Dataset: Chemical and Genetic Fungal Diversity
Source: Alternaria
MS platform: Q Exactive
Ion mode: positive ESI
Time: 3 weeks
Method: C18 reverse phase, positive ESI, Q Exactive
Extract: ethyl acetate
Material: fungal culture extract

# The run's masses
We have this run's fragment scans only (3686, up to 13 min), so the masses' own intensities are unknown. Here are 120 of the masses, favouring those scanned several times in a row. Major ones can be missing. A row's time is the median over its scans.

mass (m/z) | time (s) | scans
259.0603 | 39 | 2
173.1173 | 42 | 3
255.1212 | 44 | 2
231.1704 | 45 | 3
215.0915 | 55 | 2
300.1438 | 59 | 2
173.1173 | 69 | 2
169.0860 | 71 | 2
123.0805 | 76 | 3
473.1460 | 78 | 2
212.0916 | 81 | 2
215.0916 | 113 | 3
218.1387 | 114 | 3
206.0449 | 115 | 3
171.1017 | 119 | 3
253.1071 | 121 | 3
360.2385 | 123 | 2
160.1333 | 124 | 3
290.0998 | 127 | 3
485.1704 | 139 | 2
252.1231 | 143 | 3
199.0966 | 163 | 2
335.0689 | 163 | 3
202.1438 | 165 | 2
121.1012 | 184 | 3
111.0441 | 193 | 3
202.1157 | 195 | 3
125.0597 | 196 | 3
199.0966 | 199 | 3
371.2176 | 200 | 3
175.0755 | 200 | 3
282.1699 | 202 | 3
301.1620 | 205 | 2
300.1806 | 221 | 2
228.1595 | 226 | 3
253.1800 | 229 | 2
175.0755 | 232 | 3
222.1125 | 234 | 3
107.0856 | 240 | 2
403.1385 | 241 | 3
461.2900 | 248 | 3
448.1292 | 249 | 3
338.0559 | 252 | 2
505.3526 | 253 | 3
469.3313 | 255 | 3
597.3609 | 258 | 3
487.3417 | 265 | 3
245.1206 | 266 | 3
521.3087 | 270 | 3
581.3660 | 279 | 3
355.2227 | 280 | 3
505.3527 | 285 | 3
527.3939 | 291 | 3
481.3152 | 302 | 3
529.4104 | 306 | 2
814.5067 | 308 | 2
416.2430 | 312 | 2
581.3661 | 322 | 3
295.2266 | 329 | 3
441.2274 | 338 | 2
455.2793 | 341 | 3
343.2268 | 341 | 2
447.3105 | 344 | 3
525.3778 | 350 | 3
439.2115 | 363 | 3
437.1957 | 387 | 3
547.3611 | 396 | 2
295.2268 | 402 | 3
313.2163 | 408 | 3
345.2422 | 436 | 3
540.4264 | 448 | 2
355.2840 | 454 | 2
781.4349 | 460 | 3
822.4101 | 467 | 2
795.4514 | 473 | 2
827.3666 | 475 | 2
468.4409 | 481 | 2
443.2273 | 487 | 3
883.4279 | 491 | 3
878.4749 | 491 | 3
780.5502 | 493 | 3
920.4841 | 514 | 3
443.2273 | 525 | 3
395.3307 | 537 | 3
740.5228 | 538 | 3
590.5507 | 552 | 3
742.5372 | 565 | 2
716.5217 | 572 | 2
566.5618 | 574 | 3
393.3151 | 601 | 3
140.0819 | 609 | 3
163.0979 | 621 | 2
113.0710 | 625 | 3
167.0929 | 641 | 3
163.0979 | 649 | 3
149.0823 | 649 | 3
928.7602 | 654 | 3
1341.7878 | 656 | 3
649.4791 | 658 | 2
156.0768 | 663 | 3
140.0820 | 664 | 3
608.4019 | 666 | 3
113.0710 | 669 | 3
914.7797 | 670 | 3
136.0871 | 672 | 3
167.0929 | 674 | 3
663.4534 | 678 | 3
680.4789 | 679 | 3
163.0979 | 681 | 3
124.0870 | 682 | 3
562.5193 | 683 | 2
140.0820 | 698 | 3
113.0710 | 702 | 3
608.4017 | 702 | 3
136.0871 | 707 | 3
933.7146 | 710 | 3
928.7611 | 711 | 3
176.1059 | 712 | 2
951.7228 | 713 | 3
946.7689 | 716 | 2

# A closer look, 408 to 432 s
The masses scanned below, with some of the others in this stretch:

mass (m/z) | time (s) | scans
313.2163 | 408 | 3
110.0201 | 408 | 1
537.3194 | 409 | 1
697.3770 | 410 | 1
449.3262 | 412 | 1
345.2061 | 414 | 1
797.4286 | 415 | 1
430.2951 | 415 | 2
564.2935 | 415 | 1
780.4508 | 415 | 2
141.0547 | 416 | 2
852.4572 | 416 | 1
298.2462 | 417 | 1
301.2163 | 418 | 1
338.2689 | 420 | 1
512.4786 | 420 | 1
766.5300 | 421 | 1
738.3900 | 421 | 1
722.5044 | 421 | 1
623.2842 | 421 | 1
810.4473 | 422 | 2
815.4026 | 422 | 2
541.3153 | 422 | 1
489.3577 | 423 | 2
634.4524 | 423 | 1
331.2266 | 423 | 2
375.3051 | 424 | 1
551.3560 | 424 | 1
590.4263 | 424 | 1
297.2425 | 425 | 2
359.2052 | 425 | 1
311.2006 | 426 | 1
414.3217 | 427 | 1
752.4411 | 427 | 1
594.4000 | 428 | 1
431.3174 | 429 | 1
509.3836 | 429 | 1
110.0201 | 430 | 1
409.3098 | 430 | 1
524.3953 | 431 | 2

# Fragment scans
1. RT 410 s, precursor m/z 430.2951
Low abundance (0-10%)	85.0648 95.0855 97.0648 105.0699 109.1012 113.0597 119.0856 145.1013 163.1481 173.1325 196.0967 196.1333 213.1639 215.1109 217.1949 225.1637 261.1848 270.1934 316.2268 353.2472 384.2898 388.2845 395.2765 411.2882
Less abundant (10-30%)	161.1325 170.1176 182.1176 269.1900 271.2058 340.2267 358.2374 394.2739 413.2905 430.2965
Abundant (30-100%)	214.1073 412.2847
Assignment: Level 3: C26H39NO4 | [M+H]+ | c1(O)c(C(=O)C2C3C(C)CC(C)CC3C=CC2C2(C)OC2C)c(O)c(C(C)CC)n1C or isomer

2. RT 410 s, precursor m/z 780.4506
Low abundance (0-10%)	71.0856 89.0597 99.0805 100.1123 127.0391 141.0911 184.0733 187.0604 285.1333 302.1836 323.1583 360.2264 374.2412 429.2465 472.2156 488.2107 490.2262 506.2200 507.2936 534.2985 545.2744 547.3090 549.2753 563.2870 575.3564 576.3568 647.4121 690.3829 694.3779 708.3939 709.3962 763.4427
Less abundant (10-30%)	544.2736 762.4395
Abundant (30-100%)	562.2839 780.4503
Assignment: Losses from the precursor: H2O to 762.4395. C40H63N5NaO9+; most likely C40H63N5O9 as [M+Na]+. No structure assigned. Class: Peptidomimetics. Another ion of the same compound would help confirm this.

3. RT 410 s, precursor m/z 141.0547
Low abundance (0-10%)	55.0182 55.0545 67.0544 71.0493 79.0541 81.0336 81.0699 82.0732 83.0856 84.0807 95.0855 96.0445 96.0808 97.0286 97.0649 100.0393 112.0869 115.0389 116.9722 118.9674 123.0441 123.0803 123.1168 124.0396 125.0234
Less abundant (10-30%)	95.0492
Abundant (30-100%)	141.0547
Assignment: The ion is C7H9O3+.

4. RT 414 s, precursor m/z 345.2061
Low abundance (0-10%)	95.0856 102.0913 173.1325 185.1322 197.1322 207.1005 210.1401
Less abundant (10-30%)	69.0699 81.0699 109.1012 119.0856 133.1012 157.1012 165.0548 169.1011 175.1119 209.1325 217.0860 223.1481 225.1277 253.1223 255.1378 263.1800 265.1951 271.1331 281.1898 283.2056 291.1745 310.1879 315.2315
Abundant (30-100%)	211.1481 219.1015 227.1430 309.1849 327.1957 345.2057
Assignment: The ion is C21H29O4+.

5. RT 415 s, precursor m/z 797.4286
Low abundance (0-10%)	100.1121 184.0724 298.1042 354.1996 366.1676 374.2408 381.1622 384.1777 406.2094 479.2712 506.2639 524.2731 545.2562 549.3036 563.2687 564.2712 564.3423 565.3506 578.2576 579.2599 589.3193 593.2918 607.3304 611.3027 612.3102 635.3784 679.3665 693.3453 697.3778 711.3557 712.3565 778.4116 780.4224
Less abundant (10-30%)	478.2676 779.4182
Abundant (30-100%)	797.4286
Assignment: Losses from the precursor: H2O to 779.4182. Fragments with one fitting formula: 100.1121 C6H14N+. No formula scored well. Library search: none.

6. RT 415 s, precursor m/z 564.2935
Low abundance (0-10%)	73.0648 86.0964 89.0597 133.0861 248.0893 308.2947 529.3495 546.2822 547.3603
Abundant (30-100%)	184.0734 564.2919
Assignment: Losses from the precursor: H2O to 546.2822. Fragments with one fitting formula: 89.0597 C4H9O2+, 86.0964 C5H12N+, 73.0648 C4H9O+. Candidate ion formulas, none certain: C31H43NNaO7+ 0.77. The first would be C31H43NO7 as [M+Na]+. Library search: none.

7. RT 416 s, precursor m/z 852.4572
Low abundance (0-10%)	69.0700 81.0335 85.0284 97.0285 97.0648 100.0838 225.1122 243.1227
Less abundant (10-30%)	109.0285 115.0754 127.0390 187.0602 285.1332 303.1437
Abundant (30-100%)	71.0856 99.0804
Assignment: Ion formula probably C40H70NO18+. Another ion of the same compound would help confirm this.

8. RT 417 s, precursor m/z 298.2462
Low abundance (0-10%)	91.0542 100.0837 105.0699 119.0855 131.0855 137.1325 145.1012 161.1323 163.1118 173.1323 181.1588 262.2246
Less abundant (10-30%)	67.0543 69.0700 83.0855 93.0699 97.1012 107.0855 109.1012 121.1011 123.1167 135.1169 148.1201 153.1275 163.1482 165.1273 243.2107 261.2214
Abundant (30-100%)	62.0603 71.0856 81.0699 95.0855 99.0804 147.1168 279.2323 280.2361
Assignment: Ion formula probably C18H33O3+. The selected precursor is its M+1 isotope peak.

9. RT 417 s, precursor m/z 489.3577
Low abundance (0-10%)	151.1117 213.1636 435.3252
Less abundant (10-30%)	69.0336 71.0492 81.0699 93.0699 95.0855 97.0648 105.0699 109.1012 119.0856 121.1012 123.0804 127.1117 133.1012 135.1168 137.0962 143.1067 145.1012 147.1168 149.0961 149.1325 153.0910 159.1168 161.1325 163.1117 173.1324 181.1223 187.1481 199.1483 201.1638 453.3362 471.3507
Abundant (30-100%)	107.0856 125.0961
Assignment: The ion is C30H49O5+. Class: Prenol lipids.

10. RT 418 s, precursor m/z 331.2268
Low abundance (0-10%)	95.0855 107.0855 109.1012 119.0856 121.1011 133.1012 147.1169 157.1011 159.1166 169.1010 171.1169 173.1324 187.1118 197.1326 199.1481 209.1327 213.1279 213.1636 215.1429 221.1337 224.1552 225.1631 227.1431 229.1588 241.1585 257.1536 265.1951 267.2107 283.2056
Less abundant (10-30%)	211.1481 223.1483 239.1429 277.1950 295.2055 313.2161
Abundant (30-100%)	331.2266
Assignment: C21H31O3+; most likely C21H30O3 as [M+H]+. No structure assigned.

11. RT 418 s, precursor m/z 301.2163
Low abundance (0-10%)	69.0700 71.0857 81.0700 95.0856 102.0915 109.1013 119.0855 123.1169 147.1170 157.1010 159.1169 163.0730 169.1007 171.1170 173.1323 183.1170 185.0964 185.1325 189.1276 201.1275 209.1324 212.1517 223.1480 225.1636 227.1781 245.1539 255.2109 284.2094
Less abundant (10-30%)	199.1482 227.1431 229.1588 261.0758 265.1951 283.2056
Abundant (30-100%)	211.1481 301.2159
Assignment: The ion is C20H29O2+. Possibly formed in the source.

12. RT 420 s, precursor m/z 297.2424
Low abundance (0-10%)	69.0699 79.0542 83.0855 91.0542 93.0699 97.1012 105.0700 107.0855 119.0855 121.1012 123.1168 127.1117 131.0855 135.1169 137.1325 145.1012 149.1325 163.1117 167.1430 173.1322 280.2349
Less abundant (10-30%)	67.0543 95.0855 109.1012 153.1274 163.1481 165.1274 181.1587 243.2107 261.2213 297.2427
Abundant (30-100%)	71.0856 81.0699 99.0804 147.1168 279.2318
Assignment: The ion is C18H33O3+.

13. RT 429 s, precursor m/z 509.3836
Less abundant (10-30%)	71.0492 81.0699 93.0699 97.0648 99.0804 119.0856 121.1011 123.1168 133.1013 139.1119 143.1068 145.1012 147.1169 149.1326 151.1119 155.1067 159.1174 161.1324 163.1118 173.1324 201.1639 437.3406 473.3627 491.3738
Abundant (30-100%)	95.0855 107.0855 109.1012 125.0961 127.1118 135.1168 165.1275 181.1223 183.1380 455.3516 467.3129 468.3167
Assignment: Losses from the precursor: H2O to 491.3738, 2 H2O to 473.3627, 3 H2O to 455.3516. C30H53O6+; most likely C30H52O6 as [M+H]+. No structure assigned. Class: Prenol lipids.

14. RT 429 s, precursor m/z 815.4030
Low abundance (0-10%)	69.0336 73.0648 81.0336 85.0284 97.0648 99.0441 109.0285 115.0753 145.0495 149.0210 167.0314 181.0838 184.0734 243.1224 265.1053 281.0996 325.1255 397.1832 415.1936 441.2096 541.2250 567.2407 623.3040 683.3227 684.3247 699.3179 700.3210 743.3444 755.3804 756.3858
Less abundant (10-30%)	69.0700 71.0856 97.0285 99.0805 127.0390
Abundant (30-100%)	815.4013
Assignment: Losses from the precursor: C2H4O2 to 755.3804. C38H64NaO17+; most likely C38H64O17 as [M+Na]+. No structure assigned. Another ion of the same compound would help confirm this.

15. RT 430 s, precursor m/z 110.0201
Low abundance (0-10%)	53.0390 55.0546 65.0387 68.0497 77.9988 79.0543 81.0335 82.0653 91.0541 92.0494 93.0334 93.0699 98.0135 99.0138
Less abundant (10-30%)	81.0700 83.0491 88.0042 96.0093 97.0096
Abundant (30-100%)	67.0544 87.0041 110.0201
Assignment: Likely inorganic or metal-containing ion. This scan alone may not settle the call.

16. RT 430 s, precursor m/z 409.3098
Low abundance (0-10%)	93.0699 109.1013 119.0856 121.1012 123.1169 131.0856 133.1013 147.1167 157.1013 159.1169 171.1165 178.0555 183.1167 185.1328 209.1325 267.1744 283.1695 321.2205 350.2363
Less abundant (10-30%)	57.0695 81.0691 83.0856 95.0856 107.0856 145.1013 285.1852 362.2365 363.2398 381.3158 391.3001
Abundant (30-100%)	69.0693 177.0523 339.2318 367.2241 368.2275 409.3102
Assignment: Losses from the precursor: H2O to 391.3001, CO to 381.3158. Ion formula probably C28H41O2+.

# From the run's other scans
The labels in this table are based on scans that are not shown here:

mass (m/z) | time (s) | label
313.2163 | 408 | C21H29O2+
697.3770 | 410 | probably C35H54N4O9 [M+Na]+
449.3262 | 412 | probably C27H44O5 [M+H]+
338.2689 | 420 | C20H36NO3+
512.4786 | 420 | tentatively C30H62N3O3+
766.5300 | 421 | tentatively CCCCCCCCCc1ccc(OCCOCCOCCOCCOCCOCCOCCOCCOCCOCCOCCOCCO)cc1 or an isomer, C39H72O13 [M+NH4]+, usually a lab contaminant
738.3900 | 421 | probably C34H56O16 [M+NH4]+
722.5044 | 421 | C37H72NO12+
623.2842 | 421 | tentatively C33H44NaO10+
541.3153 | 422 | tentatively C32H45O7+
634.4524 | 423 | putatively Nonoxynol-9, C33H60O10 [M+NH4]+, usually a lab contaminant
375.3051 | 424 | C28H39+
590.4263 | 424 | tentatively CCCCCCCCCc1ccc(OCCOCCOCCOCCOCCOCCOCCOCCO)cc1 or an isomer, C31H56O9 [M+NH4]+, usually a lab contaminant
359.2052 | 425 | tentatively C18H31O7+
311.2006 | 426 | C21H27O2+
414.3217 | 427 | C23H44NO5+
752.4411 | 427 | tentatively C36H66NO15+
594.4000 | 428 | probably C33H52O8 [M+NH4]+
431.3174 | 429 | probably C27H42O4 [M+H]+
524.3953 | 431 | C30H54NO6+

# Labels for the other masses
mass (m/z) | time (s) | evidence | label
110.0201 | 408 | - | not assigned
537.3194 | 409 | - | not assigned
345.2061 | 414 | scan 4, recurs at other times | C21H29O4+ (perhaps background, or a peak's tail)
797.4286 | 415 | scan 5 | not assigned
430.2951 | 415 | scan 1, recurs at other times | tentatively CCC(C)c1c(O)c(C(=O)C2C3C(C)CC(C)CC3C=CC2C2(C)OC2C)c(O)n1C or an isomer, C26H39NO4 [M+H]+ (perhaps background, or a peak's tail)
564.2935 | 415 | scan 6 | not assigned
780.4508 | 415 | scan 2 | probably C40H63N5O9 [M+Na]+
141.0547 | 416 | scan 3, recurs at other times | C7H9O3+ (perhaps background, or a peak's tail)
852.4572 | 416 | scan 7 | tentatively C40H70NO18+
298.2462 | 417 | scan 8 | perhaps an isotope peak of C18H33O3+
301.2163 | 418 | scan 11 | C20H29O2+
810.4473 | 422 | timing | probably [M+NH4]+ of the molecule that gives 815.4026 (C38H64O17)
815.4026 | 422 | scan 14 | probably C38H64O17 [M+Na]+
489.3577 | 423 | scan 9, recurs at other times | C30H49O5+ (perhaps background, or a peak's tail)
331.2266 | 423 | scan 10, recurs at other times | probably C21H30O3 [M+H]+ (perhaps background, or a peak's tail)
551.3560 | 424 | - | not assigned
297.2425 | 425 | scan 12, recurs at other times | C18H33O3+ (perhaps background, or a peak's tail)
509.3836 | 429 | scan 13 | probably C30H52O6 [M+H]+
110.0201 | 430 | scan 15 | probably an inorganic or metal-containing ion
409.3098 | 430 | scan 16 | tentatively C28H41O2+

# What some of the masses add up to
- At 422 s, 2 masses probably come from one molecule, C38H64O17: 815.4026 [M+Na]+ and 810.4473 [M+NH4]+.